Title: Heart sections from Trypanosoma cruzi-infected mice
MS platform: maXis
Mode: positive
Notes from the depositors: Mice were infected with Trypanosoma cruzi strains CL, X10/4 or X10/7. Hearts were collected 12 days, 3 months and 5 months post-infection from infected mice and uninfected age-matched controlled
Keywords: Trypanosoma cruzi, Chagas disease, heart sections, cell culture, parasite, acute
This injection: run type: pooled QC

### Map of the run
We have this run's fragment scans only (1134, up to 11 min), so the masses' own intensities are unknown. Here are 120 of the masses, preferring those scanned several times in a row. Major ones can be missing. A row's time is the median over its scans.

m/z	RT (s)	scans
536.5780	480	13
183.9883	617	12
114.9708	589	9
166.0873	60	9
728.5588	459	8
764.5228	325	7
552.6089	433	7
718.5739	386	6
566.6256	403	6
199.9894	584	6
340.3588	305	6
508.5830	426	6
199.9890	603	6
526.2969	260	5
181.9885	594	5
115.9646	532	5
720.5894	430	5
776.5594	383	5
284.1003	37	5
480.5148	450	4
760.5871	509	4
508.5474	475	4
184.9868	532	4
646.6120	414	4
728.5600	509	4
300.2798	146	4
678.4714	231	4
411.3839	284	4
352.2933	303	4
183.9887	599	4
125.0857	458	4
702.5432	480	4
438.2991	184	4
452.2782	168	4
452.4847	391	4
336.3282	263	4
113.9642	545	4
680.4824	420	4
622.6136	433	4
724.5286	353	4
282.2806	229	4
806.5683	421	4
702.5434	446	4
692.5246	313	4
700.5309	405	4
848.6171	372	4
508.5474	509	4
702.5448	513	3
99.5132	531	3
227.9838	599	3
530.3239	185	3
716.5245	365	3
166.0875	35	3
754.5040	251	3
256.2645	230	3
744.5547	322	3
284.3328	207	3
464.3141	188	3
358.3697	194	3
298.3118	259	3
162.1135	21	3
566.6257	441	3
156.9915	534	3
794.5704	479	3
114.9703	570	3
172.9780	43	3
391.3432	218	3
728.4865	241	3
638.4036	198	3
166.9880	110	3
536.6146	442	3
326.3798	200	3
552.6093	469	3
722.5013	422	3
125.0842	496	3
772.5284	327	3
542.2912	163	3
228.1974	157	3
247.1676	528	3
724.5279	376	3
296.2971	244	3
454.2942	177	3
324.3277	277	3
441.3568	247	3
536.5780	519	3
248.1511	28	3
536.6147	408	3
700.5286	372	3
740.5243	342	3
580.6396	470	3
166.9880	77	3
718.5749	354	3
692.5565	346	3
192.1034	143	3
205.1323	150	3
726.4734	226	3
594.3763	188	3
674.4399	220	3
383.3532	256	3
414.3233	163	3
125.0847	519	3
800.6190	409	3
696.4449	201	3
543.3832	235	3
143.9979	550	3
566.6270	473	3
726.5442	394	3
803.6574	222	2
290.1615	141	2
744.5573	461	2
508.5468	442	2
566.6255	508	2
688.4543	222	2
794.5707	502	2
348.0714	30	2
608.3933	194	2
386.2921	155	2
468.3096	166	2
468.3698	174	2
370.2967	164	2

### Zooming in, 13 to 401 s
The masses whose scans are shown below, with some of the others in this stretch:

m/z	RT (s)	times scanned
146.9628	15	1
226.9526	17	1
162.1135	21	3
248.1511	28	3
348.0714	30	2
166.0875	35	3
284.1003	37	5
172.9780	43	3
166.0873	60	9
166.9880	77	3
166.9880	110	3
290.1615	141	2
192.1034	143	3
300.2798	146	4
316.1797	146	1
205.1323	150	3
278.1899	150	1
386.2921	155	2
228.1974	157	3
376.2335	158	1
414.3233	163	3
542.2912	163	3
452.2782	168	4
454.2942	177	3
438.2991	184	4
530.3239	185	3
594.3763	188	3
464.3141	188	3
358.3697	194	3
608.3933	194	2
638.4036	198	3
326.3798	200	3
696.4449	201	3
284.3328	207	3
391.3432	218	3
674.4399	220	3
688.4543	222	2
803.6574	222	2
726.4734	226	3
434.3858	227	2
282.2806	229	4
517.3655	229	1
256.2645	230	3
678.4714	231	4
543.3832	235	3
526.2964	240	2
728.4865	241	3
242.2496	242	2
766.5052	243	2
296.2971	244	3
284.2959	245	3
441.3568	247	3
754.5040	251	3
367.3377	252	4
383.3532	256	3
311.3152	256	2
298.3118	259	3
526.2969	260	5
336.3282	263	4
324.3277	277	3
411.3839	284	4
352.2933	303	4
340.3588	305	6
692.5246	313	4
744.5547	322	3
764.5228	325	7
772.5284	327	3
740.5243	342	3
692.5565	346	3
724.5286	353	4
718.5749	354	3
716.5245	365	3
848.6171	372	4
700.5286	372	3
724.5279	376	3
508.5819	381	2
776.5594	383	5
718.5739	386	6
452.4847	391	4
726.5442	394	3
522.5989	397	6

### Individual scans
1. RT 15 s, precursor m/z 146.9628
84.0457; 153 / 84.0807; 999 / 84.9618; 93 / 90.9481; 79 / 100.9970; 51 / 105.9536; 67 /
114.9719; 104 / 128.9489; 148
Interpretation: No formula scored well. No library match.

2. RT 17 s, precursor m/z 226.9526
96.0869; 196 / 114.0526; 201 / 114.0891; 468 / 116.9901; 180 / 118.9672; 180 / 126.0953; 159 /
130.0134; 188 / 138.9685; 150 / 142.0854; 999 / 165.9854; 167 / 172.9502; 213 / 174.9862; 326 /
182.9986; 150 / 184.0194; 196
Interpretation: No formula scored well. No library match.

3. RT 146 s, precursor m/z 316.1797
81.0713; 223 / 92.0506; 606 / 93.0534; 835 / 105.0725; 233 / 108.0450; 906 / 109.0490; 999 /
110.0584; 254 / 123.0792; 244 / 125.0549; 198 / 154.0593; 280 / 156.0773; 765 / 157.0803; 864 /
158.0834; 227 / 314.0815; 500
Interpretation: Low-mass fragments fit 93.0534 C3H9O3+, 81.0713 C6H9+. No formula scored well. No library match.

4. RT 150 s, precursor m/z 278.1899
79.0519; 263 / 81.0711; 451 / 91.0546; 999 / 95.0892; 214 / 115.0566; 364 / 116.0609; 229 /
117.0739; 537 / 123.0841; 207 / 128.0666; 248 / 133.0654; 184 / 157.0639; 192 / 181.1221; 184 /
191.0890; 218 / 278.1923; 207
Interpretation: Best ion formula, uncertain: C20H24N+. Much of the strong signal is not assigned to this ion.

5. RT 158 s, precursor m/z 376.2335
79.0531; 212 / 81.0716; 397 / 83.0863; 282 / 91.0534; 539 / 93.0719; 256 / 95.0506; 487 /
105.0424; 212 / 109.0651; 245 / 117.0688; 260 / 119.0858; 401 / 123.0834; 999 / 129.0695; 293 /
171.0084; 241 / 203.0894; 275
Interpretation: Best ion formula, uncertain: C18H34NO7+. This ion alone may not settle the call. Confidence 0.64.
Peak assignments: m/z 129.0695 C10H9+ | m/z 119.0858 C9H11+ | m/z 117.0688 C9H9+ | m/z 109.0651 C7H9O+ | m/z 95.0506 C6H7O+ | m/z 93.0719 C7H9+ | m/z 91.0534 C7H7+ | m/z 83.0863 C6H11+ | m/z 81.0716 C6H9+ | m/z 79.0531 C6H7+

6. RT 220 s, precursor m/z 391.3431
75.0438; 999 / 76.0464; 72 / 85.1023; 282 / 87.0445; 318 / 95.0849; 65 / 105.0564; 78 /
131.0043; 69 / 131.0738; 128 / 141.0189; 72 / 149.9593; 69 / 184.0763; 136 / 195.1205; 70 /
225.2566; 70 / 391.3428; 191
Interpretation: [M+H]+ of C22H46O5; a weak lead is 3-(3-hexadecoxy-2-hydroxypropoxy)propane-1,2-diol, CCCCCCCCCCCCCCCCOCC(O)COCC(O)CO or something close to it. A better scan would help confirm this. Confidence 0.51.
Chance of each structure for C22H46O5 [M+H]+: 3-(3-hexadecoxy-2-hydroxypropoxy)propane-1,2-diol, CCCCCCCCCCCCCCCCOCC(O)COCC(O)CO (0.25) | CC(C)CCCC(C)CCCC(C)CCCOCC(O)COCC(O)CO (0.17) | other (0.58)
Peak assignments: m/z 391.3428 precursor | m/z 225.2566 C16H33+ | m/z 105.0564 C4H9O3+ | m/z 95.0849 C7H11+ | m/z 87.0445 C4H7O2+ | m/z 85.1023 C6H13+ | m/z 75.0438 C3H7O2+

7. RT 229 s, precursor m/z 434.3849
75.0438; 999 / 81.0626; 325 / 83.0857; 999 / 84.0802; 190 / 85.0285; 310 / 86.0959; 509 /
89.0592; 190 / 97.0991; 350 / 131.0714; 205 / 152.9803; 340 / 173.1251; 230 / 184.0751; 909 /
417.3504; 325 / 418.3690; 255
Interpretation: Low-mass fragments fit 89.0592 C4H9O2+, 86.0959 C5H12N+, 84.0802 C5H10N+, 83.0857 C6H11+, 75.0438 C3H7O2+. Tentative formulas, best first: C24H52NO5+ 0.24. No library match.

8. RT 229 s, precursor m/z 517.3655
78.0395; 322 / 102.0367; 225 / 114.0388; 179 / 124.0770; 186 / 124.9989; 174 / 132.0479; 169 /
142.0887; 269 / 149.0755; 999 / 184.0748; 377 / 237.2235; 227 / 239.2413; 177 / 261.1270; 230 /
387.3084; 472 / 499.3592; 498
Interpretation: Precursor loses H2O to 499.3592. Tentative formulas, best first: C27H53N2O5S+ 0.09. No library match.

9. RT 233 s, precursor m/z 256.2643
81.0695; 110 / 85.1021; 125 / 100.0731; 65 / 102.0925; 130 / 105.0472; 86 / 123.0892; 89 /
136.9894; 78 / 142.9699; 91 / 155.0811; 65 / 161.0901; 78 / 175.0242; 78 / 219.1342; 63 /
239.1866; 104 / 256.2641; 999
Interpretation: Best ion formula, uncertain: C16H34NO+. A better scan would help confirm this.

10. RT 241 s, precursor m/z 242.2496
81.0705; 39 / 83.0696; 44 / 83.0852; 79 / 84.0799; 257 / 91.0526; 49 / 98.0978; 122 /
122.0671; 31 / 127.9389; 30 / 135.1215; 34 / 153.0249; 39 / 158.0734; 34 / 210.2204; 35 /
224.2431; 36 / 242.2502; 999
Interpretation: C15H32NO+; most likely C15H31NO as [M+H]+. No structure assigned. Confidence 0.79.
Chance of each structure for C15H31NO [M+H]+: octapinol, CCCC(CCC)CC1CCN(CCO)CC1 (0.44) | 11-pyrrolidin-1-ylundecan-1-ol, OCCCCCCCCCCCN1CCCC1 (0.04) | other (0.52)
Peak assignments: m/z 242.2502 precursor | m/z 210.2204 C14H28N+ loss of CH4O | m/z 98.0978 C6H12N+ | m/z 84.0799 C5H10N+ | m/z 83.0852 C6H11+ | m/z 81.0705 C6H9+

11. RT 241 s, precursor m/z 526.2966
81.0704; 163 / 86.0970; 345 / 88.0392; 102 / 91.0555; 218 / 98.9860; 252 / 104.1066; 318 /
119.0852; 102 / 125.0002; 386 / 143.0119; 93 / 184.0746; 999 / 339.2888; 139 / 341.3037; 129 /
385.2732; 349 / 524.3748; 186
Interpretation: Best ion formula, uncertain: C27H45NO7P+. Confidence 0.52.
Peak assignments: m/z 341.3037 C21H41O3+ | m/z 339.2888 C21H39O3+ | m/z 119.0852 C9H11+ | m/z 104.1066 C5H14NO+ | m/z 98.9860 H4O4P+ | m/z 91.0555 C7H7+ | m/z 88.0392 C3H6NO2+ | m/z 86.0970 C5H12N+ | m/z 81.0704 C6H9+

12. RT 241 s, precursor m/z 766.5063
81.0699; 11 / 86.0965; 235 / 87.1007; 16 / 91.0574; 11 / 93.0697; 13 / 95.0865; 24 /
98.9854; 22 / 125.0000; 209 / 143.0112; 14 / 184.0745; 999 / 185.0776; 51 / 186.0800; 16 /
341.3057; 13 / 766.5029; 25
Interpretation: Tentatively the lipid PC 34:6;O (C42H72NO9P, [M+H]+). Confidence 0.67.
Peak assignments: m/z 766.5029 precursor | m/z 86.0965 C5H12N+

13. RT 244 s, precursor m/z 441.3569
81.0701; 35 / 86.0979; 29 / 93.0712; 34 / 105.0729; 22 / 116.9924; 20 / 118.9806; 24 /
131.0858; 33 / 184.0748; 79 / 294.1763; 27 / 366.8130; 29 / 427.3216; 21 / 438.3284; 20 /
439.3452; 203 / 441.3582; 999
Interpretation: Low-mass fragments fit 93.0712 C7H9+, 86.0979 C5H12N+. No formula scored well. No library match.

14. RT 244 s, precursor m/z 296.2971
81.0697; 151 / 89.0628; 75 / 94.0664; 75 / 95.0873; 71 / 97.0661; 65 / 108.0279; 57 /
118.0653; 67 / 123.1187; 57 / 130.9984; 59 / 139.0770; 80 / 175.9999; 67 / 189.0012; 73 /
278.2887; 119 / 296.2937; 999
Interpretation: Best ion formula, uncertain: C19H38NO+. A better scan would help confirm this.

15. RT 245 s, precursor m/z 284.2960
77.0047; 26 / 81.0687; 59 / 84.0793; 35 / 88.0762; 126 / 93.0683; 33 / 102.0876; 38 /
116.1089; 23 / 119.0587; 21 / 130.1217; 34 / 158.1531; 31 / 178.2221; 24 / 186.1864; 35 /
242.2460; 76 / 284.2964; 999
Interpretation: Best ion formula, uncertain: C18H38NO+. Confidence 0.86.
Chance of each structure for C18H37NO [M+H]+: N-butyltetradecanamide, CCCCCCCCCCCCCC(=O)NCCCC (0.06) | N-ethylpalmitamide, CCCCCCCCCCCCCCCC(=O)NCC (0.05) | other (0.89)
Peak assignments: m/z 284.2964 precursor | m/z 242.2460 C15H32NO+ loss of C3H6 | m/z 186.1864 C11H24NO+ loss of C7H14 | m/z 158.1531 C9H20NO+ | m/z 130.1217 C7H16NO+ | m/z 116.1089 C6H14NO+ | m/z 93.0683 C7H9+ | m/z 88.0762 C4H10NO+ | m/z 84.0793 C5H10N+ | m/z 81.0687 C6H9+

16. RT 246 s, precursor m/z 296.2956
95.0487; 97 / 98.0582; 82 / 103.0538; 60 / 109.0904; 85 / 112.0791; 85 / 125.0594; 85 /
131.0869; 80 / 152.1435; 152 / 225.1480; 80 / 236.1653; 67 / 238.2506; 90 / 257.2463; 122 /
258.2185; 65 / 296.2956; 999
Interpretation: The ion is C19H38NO+. A better scan would help confirm this.

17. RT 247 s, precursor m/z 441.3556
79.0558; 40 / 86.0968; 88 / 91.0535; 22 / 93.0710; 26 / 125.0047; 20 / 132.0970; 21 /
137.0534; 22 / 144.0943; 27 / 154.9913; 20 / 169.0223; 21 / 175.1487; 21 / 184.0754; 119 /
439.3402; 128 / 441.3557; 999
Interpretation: Low-mass fragments fit 93.0710 C7H9+, 86.0968 C5H12N+, 79.0558 C6H7+. No formula scored well. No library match.

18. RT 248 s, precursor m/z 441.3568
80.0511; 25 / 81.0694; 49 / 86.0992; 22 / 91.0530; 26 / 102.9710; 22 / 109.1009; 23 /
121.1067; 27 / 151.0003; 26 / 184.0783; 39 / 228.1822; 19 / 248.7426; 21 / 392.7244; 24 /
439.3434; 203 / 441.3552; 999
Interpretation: Best ion formula, uncertain: C24H50NaO5+. This ion alone may not settle the call.

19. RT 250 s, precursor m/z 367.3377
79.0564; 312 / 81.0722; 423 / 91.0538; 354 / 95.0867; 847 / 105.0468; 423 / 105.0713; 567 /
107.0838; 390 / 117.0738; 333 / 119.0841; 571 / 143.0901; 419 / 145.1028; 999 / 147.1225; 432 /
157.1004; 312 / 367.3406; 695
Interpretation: Best ion formula, uncertain: C27H43+. A better scan would help confirm this.

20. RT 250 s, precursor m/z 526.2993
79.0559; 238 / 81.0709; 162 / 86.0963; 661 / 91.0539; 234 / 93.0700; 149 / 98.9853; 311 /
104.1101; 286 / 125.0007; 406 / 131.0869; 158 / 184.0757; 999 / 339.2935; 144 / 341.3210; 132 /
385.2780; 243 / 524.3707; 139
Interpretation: Best ion formula, uncertain: C27H45NO7P+. Confidence 0.52.
Peak assignments: m/z 385.2780 C25H37O3+ | m/z 341.3210 C25H41+ | m/z 131.0869 C10H11+ | m/z 98.9853 H4O4P+ | m/z 93.0700 C7H9+ | m/z 91.0539 C7H7+ | m/z 86.0963 C5H12N+ | m/z 81.0709 C6H9+ | m/z 79.0559 C6H7+

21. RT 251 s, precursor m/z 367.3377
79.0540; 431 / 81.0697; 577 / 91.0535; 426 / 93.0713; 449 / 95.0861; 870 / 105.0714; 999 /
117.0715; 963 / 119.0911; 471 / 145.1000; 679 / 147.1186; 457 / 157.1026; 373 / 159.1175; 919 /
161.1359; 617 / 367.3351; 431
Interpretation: Low-mass fragments fit 93.0713 C7H9+. No formula scored well. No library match.

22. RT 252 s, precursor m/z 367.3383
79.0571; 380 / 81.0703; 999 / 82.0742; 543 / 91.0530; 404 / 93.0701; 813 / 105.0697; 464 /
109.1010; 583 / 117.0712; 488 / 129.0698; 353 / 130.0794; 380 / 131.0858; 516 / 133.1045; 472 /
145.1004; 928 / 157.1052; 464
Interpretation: Best ion formula, uncertain: C27H43+. Confidence 0.59.
Peak assignments: m/z 145.1004 C11H13+ | m/z 131.0858 C10H11+ | m/z 129.0698 C10H9+ | m/z 117.0712 C9H9+ | m/z 109.1010 C8H13+ | m/z 105.0697 C8H9+ | m/z 93.0701 C7H9+ | m/z 91.0530 C7H7+ | m/z 81.0703 C6H9+

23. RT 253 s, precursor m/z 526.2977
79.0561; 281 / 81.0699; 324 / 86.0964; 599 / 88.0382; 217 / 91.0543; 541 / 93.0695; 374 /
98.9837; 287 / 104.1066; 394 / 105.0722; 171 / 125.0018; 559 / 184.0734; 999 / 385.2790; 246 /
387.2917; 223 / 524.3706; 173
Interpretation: The ion is C27H45NO7P+. A better scan would help confirm this. Confidence 0.95.
Peak assignments: m/z 387.2917 C25H39O3+ | m/z 385.2790 C25H37O3+ | m/z 104.1066 C5H14NO+ | m/z 98.9837 H4O4P+ | m/z 93.0695 C7H9+ | m/z 91.0543 C7H7+ | m/z 88.0382 C3H6NO2+ | m/z 86.0964 C5H12N+ | m/z 81.0699 C6H9+ | m/z 79.0561 C6H7+

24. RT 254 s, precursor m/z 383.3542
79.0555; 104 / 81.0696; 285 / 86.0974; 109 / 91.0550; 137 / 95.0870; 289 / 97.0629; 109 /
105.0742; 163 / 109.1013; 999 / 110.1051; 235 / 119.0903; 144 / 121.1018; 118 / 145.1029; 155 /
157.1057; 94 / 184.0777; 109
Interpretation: Low-mass fragments fit 95.0870 C7H11+, 86.0974 C5H12N+, 79.0555 C6H7+. No formula scored well. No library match.

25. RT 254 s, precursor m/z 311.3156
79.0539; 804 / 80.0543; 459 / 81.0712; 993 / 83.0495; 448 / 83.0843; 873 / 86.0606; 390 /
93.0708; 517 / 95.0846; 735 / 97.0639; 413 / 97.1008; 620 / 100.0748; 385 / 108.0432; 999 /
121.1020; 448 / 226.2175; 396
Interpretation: Low-mass fragments fit 97.1008 C7H13+, 93.0708 C7H9+, 86.0606 C4H8NO+, 83.0843 C6H11+, 81.0712 C6H9+. No formula scored well. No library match.

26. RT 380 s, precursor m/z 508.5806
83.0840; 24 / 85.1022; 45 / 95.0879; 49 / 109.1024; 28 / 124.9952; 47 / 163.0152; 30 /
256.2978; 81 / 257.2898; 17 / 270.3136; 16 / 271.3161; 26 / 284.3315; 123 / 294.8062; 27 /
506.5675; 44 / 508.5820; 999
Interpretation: Best ion formula, uncertain: C35H74N+. Confidence 0.70.
Chance of each structure: N-hexadecyl-N-methyloctadecan-1-amine, CCCCCCCCCCCCCCCCCCN(C)CCCCCCCCCCCCCCCC as [M+H]+ (0.16) | heptadecyl-hexadecyl-dimethylazanium, CCCCCCCCCCCCCCCCC[N+](C)(C)CCCCCCCCCCCCCCCC as [M]+ (0.14) | CCCCCCCCCCCCCC(C)(C)N(CCC)C(C)(C)CCCCCCCCCCCCC as [M+H]+ (0.04) | other (0.66)
Peak assignments: m/z 508.5820 precursor | m/z 284.3315 C19H42N+ | m/z 270.3136 C18H40N+ | m/z 256.2978 C17H38N+ | m/z 85.1022 C6H13+ | m/z 83.0840 C6H11+

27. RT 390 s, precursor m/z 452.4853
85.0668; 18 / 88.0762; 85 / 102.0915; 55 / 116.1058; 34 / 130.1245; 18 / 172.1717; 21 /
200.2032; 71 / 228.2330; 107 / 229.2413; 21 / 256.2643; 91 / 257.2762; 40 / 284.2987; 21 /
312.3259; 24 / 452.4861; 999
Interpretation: Best ion formula, uncertain: C30H62NO+. Confidence 0.58.
Chance of each structure for C30H61NO [M+H]+: N-tetradecylhexadecanamide, CCCCCCCCCCCCCCCC(=O)NCCCCCCCCCCCCCC (0.31) | N-hexadecyltetradecanamide, CCCCCCCCCCCCCCCCNC(=O)CCCCCCCCCCCCC (0.10) | N-octadecyldodecanamide, CCCCCCCCCCCCCCCCCCNC(=O)CCCCCCCCCCC (0.09) | N-dodecyloctadecanamide, CCCCCCCCCCCCCCCCCC(=O)NCCCCCCCCCCCC (0.06) | other (0.44)
Peak assignments: m/z 452.4861 precursor | m/z 312.3259 C20H42NO+ | m/z 284.2987 C18H38NO+ | m/z 256.2643 C16H34NO+ | m/z 228.2330 C14H30NO+ | m/z 200.2032 C12H26NO+ | m/z 172.1717 C10H22NO+ | m/z 130.1245 C7H16NO+ | m/z 116.1058 C6H14NO+ | m/z 102.0915 C5H12NO+ | m/z 88.0762 C4H10NO+ | m/z 85.0668 C5H9O+

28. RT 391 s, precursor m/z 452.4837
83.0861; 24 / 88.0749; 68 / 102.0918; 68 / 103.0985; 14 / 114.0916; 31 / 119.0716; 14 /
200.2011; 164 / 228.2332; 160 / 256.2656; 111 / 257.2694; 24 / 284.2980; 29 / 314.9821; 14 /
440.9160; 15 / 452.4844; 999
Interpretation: C30H62NO+; most likely C30H61NO as [M+H]+. No structure assigned. Confidence 0.75.
Chance of each structure for C30H61NO [M+H]+: N-hexadecyltetradecanamide, CCCCCCCCCCCCCCCCNC(=O)CCCCCCCCCCCCC (0.21) | N-octadecyldodecanamide, CCCCCCCCCCCCCCCCCCNC(=O)CCCCCCCCCCC (0.17) | N-tetradecylhexadecanamide, CCCCCCCCCCCCCCCC(=O)NCCCCCCCCCCCCCC (0.14) | N-dodecyloctadecanamide, CCCCCCCCCCCCCCCCCC(=O)NCCCCCCCCCCCC (0.06) | other (0.42)
Peak assignments: m/z 284.2980 C18H38NO+ | m/z 256.2656 C16H34NO+ | m/z 228.2332 C14H30NO+ | m/z 200.2011 C12H26NO+ | m/z 114.0916 C6H12NO+ | m/z 102.0918 C5H12NO+ | m/z 88.0749 C4H10NO+ | m/z 83.0861 C6H11+

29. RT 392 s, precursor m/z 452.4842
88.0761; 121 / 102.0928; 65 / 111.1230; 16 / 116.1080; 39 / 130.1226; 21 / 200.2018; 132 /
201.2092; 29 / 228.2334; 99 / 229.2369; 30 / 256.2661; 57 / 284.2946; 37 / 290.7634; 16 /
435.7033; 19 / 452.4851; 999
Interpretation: Best ion formula, uncertain: C30H62NO+. Confidence 0.65.
Peak assignments: m/z 452.4851 precursor | m/z 284.2946 C18H38NO+ | m/z 256.2661 C16H34NO+ | m/z 228.2334 C14H30NO+ | m/z 200.2018 C12H26NO+ | m/z 130.1226 C7H16NO+ | m/z 116.1080 C6H14NO+ | m/z 102.0928 C5H12NO+ | m/z 88.0761 C4H10NO+

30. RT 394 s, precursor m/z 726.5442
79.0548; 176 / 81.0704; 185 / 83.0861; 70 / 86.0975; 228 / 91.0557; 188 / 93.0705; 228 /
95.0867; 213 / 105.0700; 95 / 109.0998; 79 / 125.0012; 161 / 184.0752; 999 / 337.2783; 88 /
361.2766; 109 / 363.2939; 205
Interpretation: Best ion formula, uncertain: C41H77NO7P+. Confidence 0.75.
Peak assignments: m/z 361.2766 C23H37O3+ | m/z 109.0998 C8H13+ | m/z 105.0700 C8H9+ | m/z 95.0867 C7H11+ | m/z 93.0705 C7H9+ | m/z 91.0557 C7H7+ | m/z 86.0975 C5H12N+ | m/z 83.0861 C6H11+ | m/z 81.0704 C6H9+ | m/z 79.0548 C6H7+

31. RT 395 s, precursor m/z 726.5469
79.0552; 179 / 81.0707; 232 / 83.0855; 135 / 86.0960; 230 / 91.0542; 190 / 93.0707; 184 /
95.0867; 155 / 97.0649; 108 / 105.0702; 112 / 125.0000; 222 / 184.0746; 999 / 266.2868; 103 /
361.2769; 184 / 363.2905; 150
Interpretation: Best ion formula, uncertain: C41H77NO7P+. A better scan would help confirm this. Confidence 0.66.
Peak assignments: m/z 363.2905 C23H39O3+ | m/z 361.2769 C23H37O3+ | m/z 266.2868 C18H36N+ | m/z 105.0702 C8H9+ | m/z 97.0649 C6H9O+ | m/z 95.0867 C7H11+ | m/z 93.0707 C7H9+ | m/z 91.0542 C7H7+ | m/z 86.0960 C5H12N+ | m/z 83.0855 C6H11+ | m/z 81.0707 C6H9+ | m/z 79.0552 C6H7+

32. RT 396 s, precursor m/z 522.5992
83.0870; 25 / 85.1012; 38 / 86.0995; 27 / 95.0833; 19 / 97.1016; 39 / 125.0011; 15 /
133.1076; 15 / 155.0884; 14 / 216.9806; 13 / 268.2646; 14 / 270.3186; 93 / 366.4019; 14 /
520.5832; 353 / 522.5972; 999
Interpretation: Best ion formula, uncertain: C36H76N+.

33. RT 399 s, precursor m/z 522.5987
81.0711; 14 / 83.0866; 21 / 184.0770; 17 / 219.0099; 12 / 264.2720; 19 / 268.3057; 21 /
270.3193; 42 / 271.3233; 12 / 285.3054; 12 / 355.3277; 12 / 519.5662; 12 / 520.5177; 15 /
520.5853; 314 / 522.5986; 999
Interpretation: Best ion formula, uncertain: C36H76N+.

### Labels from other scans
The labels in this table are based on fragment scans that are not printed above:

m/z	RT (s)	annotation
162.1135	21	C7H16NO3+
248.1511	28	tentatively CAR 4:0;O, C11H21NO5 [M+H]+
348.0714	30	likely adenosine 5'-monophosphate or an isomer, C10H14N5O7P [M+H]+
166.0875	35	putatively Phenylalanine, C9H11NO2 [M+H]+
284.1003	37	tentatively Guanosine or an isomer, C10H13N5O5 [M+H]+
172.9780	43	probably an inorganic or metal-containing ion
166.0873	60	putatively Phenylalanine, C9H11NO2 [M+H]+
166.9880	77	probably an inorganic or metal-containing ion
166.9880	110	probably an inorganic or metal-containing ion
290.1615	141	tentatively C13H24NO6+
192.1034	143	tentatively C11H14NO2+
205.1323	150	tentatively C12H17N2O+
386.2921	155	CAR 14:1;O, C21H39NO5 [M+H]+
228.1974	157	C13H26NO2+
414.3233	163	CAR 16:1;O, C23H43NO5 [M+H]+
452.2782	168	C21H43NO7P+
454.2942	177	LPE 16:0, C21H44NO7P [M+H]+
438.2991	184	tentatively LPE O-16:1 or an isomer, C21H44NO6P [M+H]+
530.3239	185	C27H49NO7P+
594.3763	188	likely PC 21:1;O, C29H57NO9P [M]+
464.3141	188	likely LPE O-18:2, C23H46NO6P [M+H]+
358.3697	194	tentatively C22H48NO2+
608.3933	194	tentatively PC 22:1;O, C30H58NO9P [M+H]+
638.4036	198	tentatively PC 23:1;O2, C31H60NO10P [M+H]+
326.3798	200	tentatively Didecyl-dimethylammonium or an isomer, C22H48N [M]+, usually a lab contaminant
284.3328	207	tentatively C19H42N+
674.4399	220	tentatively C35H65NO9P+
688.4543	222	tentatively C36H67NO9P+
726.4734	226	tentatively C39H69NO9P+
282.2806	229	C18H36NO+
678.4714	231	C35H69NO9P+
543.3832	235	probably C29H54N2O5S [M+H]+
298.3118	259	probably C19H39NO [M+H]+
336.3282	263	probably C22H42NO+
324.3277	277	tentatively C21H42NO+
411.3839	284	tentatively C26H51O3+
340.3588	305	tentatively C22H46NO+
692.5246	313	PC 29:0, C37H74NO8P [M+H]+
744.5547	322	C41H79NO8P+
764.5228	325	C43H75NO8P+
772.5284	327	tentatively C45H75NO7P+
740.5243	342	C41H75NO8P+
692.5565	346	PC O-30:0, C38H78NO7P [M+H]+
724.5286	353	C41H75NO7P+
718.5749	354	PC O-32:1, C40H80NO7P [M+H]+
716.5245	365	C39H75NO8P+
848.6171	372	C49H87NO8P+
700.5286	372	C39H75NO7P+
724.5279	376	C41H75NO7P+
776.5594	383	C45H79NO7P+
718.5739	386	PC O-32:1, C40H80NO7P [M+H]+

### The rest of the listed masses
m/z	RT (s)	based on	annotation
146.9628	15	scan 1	unlabelled
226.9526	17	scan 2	unlabelled
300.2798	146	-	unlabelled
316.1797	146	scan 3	unlabelled
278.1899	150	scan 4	tentatively C20H24N+ (the spectrum may be mixed)
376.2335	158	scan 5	tentatively C18H34NO7+
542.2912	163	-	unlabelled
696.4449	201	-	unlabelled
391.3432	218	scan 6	tentatively 3-(3-hexadecoxy-2-hydroxypropoxy)propane-1,2-diol or an isomer, C22H46O5 [M+H]+, usually a lab contaminant
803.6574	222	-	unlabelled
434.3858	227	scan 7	unlabelled
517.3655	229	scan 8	unlabelled
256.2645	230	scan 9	tentatively C16H34NO+
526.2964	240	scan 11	tentatively C27H45NO7P+
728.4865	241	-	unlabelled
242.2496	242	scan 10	probably C15H31NO [M+H]+
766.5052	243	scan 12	tentatively PC 34:6;O, C42H72NO9P [M+H]+
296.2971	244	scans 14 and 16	tentatively C19H38NO+
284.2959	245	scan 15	tentatively C18H38NO+
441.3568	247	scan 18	tentatively C24H50NaO5+
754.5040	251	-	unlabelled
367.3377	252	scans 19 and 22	tentatively C27H43+
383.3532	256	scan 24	unlabelled
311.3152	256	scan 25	unlabelled
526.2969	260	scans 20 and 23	tentatively C27H45NO7P+
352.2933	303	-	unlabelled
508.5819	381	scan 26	tentatively C35H74N+
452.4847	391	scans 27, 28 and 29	probably C30H61NO [M+H]+
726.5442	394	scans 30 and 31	tentatively C41H77NO7P+
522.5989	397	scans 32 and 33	tentatively C36H76N+